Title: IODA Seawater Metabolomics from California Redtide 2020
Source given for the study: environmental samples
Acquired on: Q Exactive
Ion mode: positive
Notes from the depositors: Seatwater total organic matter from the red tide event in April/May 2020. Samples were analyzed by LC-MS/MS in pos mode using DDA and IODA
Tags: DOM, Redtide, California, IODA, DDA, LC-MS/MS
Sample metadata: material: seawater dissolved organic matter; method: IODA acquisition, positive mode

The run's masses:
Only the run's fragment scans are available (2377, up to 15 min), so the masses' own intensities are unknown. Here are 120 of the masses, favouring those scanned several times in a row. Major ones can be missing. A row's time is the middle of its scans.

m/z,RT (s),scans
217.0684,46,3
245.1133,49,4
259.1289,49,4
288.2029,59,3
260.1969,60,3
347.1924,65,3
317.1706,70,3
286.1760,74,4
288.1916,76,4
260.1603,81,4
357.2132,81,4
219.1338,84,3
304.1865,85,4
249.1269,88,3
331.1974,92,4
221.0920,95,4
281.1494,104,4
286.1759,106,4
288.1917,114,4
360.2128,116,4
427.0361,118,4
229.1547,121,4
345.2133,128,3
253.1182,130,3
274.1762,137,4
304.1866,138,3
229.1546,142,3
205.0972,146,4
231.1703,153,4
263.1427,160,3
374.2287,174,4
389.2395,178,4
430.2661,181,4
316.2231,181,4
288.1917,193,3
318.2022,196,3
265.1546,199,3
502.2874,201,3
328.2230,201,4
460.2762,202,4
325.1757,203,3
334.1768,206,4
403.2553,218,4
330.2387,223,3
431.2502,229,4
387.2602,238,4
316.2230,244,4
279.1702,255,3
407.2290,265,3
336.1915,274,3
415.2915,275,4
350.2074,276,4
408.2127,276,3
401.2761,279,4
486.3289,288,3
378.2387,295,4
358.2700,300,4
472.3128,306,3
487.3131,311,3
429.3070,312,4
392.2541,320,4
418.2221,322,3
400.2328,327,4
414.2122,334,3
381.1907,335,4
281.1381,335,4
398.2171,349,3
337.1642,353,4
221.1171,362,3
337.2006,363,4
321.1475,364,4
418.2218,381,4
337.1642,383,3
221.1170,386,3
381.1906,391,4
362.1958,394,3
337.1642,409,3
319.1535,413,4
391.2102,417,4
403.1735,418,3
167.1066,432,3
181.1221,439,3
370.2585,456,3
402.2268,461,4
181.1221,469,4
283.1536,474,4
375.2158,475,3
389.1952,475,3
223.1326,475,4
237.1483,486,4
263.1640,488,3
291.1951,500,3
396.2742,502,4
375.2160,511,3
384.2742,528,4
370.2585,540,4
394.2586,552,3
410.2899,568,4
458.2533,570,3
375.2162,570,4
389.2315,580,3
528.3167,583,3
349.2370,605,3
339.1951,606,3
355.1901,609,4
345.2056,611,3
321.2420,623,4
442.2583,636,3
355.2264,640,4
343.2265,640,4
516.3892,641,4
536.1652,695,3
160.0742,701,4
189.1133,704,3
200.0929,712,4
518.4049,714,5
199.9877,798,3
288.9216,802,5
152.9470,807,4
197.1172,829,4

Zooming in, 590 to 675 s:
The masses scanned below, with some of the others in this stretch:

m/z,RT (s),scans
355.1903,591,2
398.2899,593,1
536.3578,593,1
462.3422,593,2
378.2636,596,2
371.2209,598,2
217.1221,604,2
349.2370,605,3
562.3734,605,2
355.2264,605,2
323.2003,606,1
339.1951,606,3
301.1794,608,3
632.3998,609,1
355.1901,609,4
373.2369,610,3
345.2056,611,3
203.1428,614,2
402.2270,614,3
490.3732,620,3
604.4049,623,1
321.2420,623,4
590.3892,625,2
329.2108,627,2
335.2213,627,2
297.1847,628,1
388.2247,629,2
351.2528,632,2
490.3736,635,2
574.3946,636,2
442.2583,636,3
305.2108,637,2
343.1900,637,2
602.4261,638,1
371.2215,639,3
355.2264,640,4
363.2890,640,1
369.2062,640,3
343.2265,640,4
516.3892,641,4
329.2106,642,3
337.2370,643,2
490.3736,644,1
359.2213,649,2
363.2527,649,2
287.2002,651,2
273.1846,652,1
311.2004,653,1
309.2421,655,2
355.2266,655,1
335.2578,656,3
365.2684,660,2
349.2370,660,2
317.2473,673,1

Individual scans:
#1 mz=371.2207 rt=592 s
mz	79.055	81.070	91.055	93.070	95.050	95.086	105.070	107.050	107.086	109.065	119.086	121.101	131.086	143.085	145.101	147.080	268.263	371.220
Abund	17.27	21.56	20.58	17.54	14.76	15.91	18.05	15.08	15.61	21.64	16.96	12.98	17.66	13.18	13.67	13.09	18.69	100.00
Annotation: Tentative: Nestoron (C23H30O4, [M+H]+), C1(OC(C)=O)(C(C)=O)C(=C)CC2C3CCC4=CC(=O)CCC4C3CCC21C, or a close isomer. Compound class: Lipids and lipid-like molecules / Steroids and steroid derivatives.
Peaks: 79.055 = C6H7+; 81.070 = C6H9+; 91.055 = C7H7+; 93.070 = C7H9+; 95.050 = C6H7O+; 95.086 = C7H11+; 105.070 = C8H9+; 107.050 = C7H7O+; 107.086 = C8H11+; 109.065 = C7H9O+; 119.086 = C9H11+; 131.086 = C10H11+; 143.085 = C11H11+; 147.080 = C10H11O+; 371.220 = precursor

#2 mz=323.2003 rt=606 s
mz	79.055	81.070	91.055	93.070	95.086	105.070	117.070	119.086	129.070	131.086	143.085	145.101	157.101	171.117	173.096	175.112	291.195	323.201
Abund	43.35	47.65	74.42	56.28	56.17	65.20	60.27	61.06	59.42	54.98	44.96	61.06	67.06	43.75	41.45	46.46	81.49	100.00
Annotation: Composition C22H27O2+; not identified further.
Peaks: 79.055 = C6H7+; 81.070 = C6H9+; 91.055 = C7H7+; 93.070 = C7H9+; 95.086 = C7H11+; 105.070 = C8H9+; 117.070 = C9H9+; 119.086 = C9H11+; 129.070 = C10H9+; 131.086 = C10H11+; 143.085 = C11H11+; 157.101 = C12H13+; 171.117 = C13H15+; 173.096 = C12H13O+; 175.112 = C12H15O+; 323.201 = precursor

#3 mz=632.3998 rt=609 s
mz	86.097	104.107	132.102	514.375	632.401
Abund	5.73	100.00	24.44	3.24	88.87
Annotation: Small ions: 132.102 C6H14NO2+, 104.107 C5H14NO+, 86.097 C5H12N+. Possible markers: 104.107 (choline). Formula candidates: C32H58NO11+, score 0.75. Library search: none.

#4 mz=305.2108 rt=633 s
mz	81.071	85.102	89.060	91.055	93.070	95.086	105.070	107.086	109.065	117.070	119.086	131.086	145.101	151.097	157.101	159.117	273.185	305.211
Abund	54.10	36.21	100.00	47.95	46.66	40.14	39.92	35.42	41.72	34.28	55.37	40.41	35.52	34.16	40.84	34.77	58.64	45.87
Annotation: Composition C19H29O3+; not identified further.
Peaks: 81.071 = C6H9+; 85.102 = C6H13+; 91.055 = C7H7+; 93.070 = C7H9+; 95.086 = C7H11+; 105.070 = C8H9+; 107.086 = C8H11+; 109.065 = C7H9O+; 117.070 = C9H9+; 119.086 = C9H11+; 131.086 = C10H11+; 157.101 = C12H13+; 159.117 = C12H15+; 273.185 = C18H25O2+ (CH4O lost); 305.211 = precursor

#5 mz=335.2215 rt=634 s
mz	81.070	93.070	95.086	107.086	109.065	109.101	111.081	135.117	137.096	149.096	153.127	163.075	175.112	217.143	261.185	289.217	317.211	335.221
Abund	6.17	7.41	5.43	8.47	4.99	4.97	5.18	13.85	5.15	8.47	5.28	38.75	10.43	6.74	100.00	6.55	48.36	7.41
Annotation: Composition C20H31O4+; not identified further.
Peaks: 81.070 = C6H9+; 93.070 = C7H9+; 95.086 = C7H11+; 107.086 = C8H11+; 109.065 = C7H9O+; 109.101 = C8H13+; 111.081 = C7H11O+; 135.117 = C10H15+; 137.096 = C9H13O+; 149.096 = C10H13O+; 153.127 = C10H17O+; 163.075 = C10H11O2+; 175.112 = C12H15O+; 217.143 = C11H21O4+; 261.185 = C17H25O2+ (C3H6O2 lost); 289.217 = C19H29O2+ (CH2O2 lost); 317.211 = C20H29O3+ (H2O lost); 335.221 = precursor

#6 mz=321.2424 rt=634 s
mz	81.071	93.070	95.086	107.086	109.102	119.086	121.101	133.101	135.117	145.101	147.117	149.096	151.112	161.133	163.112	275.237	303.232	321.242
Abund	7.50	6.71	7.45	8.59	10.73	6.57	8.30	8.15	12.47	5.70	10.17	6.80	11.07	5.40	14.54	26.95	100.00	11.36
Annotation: C20H33O3+; most likely C20H32O3 as [M+H]+. No structure assigned.
Candidates for C20H32O3 [M+H]+, with the chance of each: 12,15-Epoxy-13,14-dimethyloctadeca-12,14,16-trienoic acid, CC=Cc1oc(CCCCCCCCCCC(=O)O)c(C)c1C: 0.35; 6-Oxocativic acid, CC1=CC(=O)C2C(C)(C)CCCC2(C)C1CCC(C)CC(=O)O: 0.06; something else: 0.59
Peaks: 81.071 = C6H9+; 93.070 = C7H9+; 95.086 = C7H11+; 107.086 = C8H11+; 109.102 = C8H13+; 119.086 = C9H11+; 135.117 = C10H15+; 147.117 = C11H15+; 149.096 = C10H13O+; 151.112 = C10H15O+; 161.133 = C12H17+; 163.112 = C11H15O+; 275.237 = C19H31O+ (CH2O2 lost); 303.232 = C20H31O2+ (H2O lost); 321.242 = precursor

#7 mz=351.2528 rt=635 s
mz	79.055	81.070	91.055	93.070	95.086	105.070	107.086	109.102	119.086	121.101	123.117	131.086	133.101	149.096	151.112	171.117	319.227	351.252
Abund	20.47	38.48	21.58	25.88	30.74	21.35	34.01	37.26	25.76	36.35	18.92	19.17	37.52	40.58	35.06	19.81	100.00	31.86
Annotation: C21H35O4+; most likely C21H34O4 as [M+H]+. No structure assigned.
Peaks: 79.055 = C6H7+; 81.070 = C6H9+; 91.055 = C7H7+; 93.070 = C7H9+; 95.086 = C7H11+; 105.070 = C8H9+; 107.086 = C8H11+; 109.102 = C8H13+; 119.086 = C9H11+; 123.117 = C9H15+; 131.086 = C10H11+; 149.096 = C10H13O+; 151.112 = C10H15O+; 171.117 = C13H15+; 319.227 = C20H31O3+ (CH4O lost); 351.252 = precursor

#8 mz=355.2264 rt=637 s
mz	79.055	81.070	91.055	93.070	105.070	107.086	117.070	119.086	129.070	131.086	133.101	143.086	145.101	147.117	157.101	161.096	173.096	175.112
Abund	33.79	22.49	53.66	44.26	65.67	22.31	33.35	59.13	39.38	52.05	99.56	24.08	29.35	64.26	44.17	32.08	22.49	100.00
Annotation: Composition C23H31O3+; not identified further.
Peaks: 79.055 = C6H7+; 81.070 = C6H9+; 91.055 = C7H7+; 93.070 = C7H9+; 105.070 = C8H9+; 107.086 = C8H11+; 117.070 = C9H9+; 119.086 = C9H11+; 129.070 = C10H9+; 131.086 = C10H11+; 143.086 = C11H11+; 147.117 = C11H15+; 157.101 = C12H13+; 161.096 = C11H13O+; 173.096 = C12H13O+; 175.112 = C12H15O+

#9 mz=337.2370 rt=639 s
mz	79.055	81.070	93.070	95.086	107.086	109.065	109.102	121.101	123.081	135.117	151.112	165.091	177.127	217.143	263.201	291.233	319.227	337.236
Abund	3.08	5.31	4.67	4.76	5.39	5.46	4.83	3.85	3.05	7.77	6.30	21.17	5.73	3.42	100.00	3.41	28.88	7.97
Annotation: Composition C20H33O4+; not identified further.
Peaks: 81.070 = C6H9+; 93.070 = C7H9+; 95.086 = C7H11+; 107.086 = C8H11+; 109.065 = C7H9O+; 109.102 = C8H13+; 135.117 = C10H15+; 151.112 = C10H15O+; 165.091 = C10H13O2+; 177.127 = C12H17O+; 263.201 = C17H27O2+ (C3H6O2 lost); 319.227 = C20H31O3+ (H2O lost); 337.236 = precursor

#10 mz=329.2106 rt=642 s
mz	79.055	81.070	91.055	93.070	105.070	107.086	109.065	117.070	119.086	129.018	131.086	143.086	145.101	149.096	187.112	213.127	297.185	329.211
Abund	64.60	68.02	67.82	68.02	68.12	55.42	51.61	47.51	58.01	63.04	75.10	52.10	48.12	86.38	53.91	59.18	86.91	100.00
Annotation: Composition C21H29O3+; not identified further.
Peaks: 79.055 = C6H7+; 81.070 = C6H9+; 91.055 = C7H7+; 93.070 = C7H9+; 105.070 = C8H9+; 107.086 = C8H11+; 109.065 = C7H9O+; 117.070 = C9H9+; 119.086 = C9H11+; 131.086 = C10H11+; 143.086 = C11H11+; 149.096 = C10H13O+; 187.112 = C13H15O+; 213.127 = C15H17O+; 297.185 = C20H25O2+ (CH4O lost); 329.211 = precursor

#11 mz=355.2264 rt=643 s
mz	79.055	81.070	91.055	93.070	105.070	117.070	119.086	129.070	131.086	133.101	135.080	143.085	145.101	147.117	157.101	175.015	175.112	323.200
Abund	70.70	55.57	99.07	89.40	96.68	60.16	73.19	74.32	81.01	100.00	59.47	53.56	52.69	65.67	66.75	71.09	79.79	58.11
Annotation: Composition C23H31O3+; not identified further.
Peaks: 79.055 = C6H7+; 81.070 = C6H9+; 91.055 = C7H7+; 93.070 = C7H9+; 105.070 = C8H9+; 117.070 = C9H9+; 119.086 = C9H11+; 129.070 = C10H9+; 131.086 = C10H11+; 135.080 = C9H11O+; 143.085 = C11H11+; 147.117 = C11H15+; 157.101 = C12H13+; 175.112 = C12H15O+; 323.200 = C22H27O2+ (CH4O lost)

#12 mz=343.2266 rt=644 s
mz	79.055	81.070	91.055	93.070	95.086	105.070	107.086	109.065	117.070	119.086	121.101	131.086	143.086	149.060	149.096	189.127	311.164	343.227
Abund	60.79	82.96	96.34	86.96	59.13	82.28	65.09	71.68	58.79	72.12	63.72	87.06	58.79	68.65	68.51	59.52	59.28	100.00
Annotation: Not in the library, but it fragments like dydrogesterone (CC(=O)C1CCC2C3C=CC4=CC(=O)CCC4(C)C3CCC12C) offset by +30.0106 = +CH2O. Formula C22H30O3, [M+H]+. Treat the relationship as a lead only.
Peaks: 79.055 = C6H7+; 81.070 = C6H9+; 91.055 = C7H7+; 93.070 = C7H9+; 95.086 = C7H11+; 105.070 = C8H9+; 107.086 = C8H11+; 109.065 = C7H9O+; 117.070 = C9H9+; 119.086 = C9H11+; 131.086 = C10H11+; 143.086 = C11H11+; 149.096 = C10H13O+; 189.127 = C13H17O+; 343.227 = precursor

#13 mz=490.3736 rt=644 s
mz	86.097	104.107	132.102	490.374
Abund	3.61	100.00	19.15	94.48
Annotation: Composition C26H52NO7+; not identified further.
Peaks: 104.107 = C5H14NO+; 132.102 = C6H14NO2+; 490.374 = precursor

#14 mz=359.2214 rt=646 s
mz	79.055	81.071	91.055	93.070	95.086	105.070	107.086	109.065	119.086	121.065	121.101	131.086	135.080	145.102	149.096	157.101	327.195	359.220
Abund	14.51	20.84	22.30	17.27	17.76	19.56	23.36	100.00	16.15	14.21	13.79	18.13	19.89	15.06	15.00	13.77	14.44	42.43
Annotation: C22H31O4+; most likely C22H30O4 as [M+H]+. No structure assigned.
Candidates for C22H30O4 [M+H]+, with the chance of each: Canrenoic acid, CC12CCC(=O)C=C1C=CC1C2CCC2(C)C1CCC2(O)CCC(=O)O: 0.23; 13-epi-13-J4-NeuroP, CCC1C(=O)C=CC1C=CC(O)CC=CCC=CCC=CCCC(=O)O: 0.04; something else: 0.73
Peaks: 79.055 = C6H7+; 81.071 = C6H9+; 91.055 = C7H7+; 93.070 = C7H9+; 95.086 = C7H11+; 105.070 = C8H9+; 107.086 = C8H11+; 109.065 = C7H9O+; 119.086 = C9H11+; 121.065 = C8H9O+; 131.086 = C10H11+; 135.080 = C9H11O+; 149.096 = C10H13O+; 157.101 = C12H13+; 327.195 = C21H27O3+ (CH4O lost); 359.220 = precursor

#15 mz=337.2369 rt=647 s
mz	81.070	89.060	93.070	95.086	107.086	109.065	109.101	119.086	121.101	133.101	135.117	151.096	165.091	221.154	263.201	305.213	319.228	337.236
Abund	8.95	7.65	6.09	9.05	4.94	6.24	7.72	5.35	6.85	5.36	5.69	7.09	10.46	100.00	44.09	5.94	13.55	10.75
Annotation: Composition C20H33O4+; not identified further.
Peaks: 81.070 = C6H9+; 93.070 = C7H9+; 95.086 = C7H11+; 107.086 = C8H11+; 109.065 = C7H9O+; 109.101 = C8H13+; 119.086 = C9H11+; 135.117 = C10H15+; 151.096 = C6H15O4+; 165.091 = C10H13O2+; 221.154 = C14H21O2+; 263.201 = C17H27O2+ (C3H6O2 lost); 319.228 = C20H31O3+ (H2O lost); 337.236 = precursor

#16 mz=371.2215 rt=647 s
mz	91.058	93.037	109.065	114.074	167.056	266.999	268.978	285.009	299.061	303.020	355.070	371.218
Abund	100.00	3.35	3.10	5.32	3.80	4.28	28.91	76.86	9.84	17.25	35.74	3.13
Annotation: Reads as siloxane background ion.

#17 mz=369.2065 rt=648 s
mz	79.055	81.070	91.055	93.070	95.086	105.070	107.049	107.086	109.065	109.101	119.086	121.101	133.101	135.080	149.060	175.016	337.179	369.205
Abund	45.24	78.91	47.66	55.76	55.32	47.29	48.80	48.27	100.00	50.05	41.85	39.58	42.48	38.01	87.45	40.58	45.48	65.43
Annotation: Composition C23H29O4+; not identified further.
Peaks: 79.055 = C6H7+; 81.070 = C6H9+; 91.055 = C7H7+; 93.070 = C7H9+; 95.086 = C7H11+; 105.070 = C8H9+; 107.049 = C7H7O+; 107.086 = C8H11+; 109.065 = C7H9O+; 109.101 = C8H13+; 119.086 = C9H11+; 135.080 = C9H11O+; 149.060 = C9H9O2+; 337.179 = C22H25O3+ (CH4O lost); 369.205 = precursor

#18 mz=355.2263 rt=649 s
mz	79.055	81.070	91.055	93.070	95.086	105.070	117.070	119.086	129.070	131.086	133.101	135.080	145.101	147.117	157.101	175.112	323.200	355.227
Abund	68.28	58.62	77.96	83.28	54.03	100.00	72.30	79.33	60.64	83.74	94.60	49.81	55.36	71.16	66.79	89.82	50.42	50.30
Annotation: Composition C23H31O3+; not identified further.
Peaks: 79.055 = C6H7+; 81.070 = C6H9+; 91.055 = C7H7+; 93.070 = C7H9+; 95.086 = C7H11+; 105.070 = C8H9+; 117.070 = C9H9+; 119.086 = C9H11+; 129.070 = C10H9+; 131.086 = C10H11+; 135.080 = C9H11O+; 147.117 = C11H15+; 157.101 = C12H13+; 175.112 = C12H15O+; 323.200 = C22H27O2+ (CH4O lost); 355.227 = precursor

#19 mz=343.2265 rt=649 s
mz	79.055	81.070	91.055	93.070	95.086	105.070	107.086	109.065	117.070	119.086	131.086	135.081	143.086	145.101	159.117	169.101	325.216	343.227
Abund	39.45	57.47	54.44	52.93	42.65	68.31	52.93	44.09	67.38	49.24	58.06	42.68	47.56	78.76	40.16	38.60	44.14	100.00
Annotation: Composition C22H31O3+; not identified further.
Peaks: 79.055 = C6H7+; 81.070 = C6H9+; 91.055 = C7H7+; 93.070 = C7H9+; 95.086 = C7H11+; 105.070 = C8H9+; 107.086 = C8H11+; 109.065 = C7H9O+; 117.070 = C9H9+; 119.086 = C9H11+; 131.086 = C10H11+; 135.081 = C9H11O+; 143.086 = C11H11+; 159.117 = C12H15+; 169.101 = C13H13+; 325.216 = C22H29O2+ (H2O lost); 343.227 = precursor

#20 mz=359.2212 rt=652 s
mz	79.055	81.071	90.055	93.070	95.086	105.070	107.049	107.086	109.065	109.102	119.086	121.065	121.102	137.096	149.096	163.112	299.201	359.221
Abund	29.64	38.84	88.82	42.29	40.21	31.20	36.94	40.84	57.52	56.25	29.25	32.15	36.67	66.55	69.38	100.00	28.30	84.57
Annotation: Composition C22H31O4+; not identified further.
Peaks: 79.055 = C6H7+; 81.071 = C6H9+; 93.070 = C7H9+; 95.086 = C7H11+; 105.070 = C8H9+; 107.049 = C7H7O+; 107.086 = C8H11+; 109.065 = C7H9O+; 109.102 = C8H13+; 119.086 = C9H11+; 121.065 = C8H9O+; 137.096 = C9H13O+; 149.096 = C10H13O+; 163.112 = C11H15O+; 299.201 = C20H27O2+ (C2H4O2 lost); 359.221 = precursor

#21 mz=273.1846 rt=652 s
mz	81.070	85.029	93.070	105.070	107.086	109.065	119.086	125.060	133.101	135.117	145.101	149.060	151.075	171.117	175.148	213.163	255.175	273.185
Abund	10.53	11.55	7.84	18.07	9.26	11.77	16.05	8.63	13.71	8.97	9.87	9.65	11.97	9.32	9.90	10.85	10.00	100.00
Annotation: Composition C18H25O2+; not identified further.
Peaks: 81.070 = C6H9+; 85.029 = C4H5O2+; 93.070 = C7H9+; 105.070 = C8H9+; 107.086 = C8H11+; 109.065 = C7H9O+; 119.086 = C9H11+; 125.060 = C7H9O2+; 135.117 = C10H15+; 149.060 = C9H9O2+; 151.075 = C9H11O2+; 171.117 = C13H15+; 175.148 = C13H19+ (C5H6O2 lost); 213.163 = C16H21+ (C2H4O2 lost); 255.175 = C18H23O+ (H2O lost); 273.185 = precursor

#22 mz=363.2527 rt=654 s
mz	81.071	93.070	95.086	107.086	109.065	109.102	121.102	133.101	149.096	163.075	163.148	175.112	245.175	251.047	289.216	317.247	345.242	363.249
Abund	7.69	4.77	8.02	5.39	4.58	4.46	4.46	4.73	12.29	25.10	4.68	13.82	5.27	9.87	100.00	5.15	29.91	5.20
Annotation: Composition C22H35O4+; not identified further.
Peaks: 81.071 = C6H9+; 93.070 = C7H9+; 95.086 = C7H11+; 107.086 = C8H11+; 109.065 = C7H9O+; 109.102 = C8H13+; 149.096 = C10H13O+; 163.075 = C10H11O2+; 163.148 = C12H19+; 175.112 = C12H15O+; 245.175 = C13H25O4+; 289.216 = C19H29O2+ (C3H6O2 lost); 317.247 = C21H33O2+ (CH2O2 lost); 345.242 = C22H33O3+ (H2O lost); 363.249 = precursor

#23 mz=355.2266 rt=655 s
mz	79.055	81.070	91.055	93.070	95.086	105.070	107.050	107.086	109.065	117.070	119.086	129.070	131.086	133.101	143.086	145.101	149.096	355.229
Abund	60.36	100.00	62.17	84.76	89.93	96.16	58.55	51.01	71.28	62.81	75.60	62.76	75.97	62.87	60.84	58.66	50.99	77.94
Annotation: Composition C23H31O3+; not identified further.
Peaks: 79.055 = C6H7+; 81.070 = C6H9+; 91.055 = C7H7+; 93.070 = C7H9+; 95.086 = C7H11+; 105.070 = C8H9+; 107.050 = C7H7O+; 107.086 = C8H11+; 109.065 = C7H9O+; 117.070 = C9H9+; 119.086 = C9H11+; 129.070 = C10H9+; 131.086 = C10H11+; 143.086 = C11H11+; 149.096 = C10H13O+; 355.229 = precursor

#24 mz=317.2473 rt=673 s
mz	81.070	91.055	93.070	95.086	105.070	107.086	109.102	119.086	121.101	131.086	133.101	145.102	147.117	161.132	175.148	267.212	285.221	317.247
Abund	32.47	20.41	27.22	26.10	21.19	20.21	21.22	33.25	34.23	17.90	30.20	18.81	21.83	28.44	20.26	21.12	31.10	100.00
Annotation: Tentatively the lipid FA 20:5 methyl ester (C21H32O2, [M+H]+).
Peaks: 81.070 = C6H9+; 91.055 = C7H7+; 93.070 = C7H9+; 95.086 = C7H11+; 105.070 = C8H9+; 107.086 = C8H11+; 109.102 = C8H13+; 119.086 = C9H11+; 131.086 = C10H11+; 147.117 = C11H15+; 161.132 = C12H17+; 175.148 = C13H19+; 267.212 = C20H27+; 285.221 = C20H29O+ (CH4O lost); 317.247 = precursor

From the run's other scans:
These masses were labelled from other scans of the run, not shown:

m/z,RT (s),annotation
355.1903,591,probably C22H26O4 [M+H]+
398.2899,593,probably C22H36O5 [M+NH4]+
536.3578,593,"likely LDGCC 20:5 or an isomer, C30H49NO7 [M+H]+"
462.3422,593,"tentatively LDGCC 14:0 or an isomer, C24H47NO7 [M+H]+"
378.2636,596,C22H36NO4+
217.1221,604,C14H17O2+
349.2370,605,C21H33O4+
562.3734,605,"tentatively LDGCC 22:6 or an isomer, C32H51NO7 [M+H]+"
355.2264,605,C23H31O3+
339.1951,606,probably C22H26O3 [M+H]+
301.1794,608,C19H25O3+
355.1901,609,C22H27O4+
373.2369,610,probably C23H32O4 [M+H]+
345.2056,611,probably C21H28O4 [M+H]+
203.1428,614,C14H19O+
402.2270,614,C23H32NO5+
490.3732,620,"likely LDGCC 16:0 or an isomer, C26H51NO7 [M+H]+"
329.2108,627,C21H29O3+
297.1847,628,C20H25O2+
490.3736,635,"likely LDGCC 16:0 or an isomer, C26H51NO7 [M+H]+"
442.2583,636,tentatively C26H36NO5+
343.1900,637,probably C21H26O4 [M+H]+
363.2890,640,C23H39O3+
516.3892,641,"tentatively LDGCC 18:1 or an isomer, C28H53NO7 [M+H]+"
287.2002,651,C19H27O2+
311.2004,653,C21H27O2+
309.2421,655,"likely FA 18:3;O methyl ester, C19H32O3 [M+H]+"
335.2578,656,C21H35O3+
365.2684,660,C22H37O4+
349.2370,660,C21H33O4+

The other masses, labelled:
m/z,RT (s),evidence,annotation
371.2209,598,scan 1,"tentatively Nestoron or an isomer, C23H30O4 [M+H]+"
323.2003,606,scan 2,C22H27O2+
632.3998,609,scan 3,no label
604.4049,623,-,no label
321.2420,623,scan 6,probably C20H32O3 [M+H]+
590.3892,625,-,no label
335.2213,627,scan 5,C20H31O4+
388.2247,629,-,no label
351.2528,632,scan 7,probably C21H34O4 [M+H]+
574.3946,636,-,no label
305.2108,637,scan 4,C19H29O3+
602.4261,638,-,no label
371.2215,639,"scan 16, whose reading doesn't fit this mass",no label
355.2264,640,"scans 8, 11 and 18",C23H31O3+
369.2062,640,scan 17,C23H29O4+
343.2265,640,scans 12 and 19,probably C22H30O3 [M+H]+
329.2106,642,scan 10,C21H29O3+
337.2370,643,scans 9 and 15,C20H33O4+
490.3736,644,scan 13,C26H52NO7+
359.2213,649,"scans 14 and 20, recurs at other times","probably C22H30O4 [M+H]+ (perhaps background, or a peak's tail)"
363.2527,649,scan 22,C22H35O4+
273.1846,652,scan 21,C18H25O2+
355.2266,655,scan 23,C23H31O3+
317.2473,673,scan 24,"tentatively FA 20:5 methyl ester, C21H32O2 [M+H]+"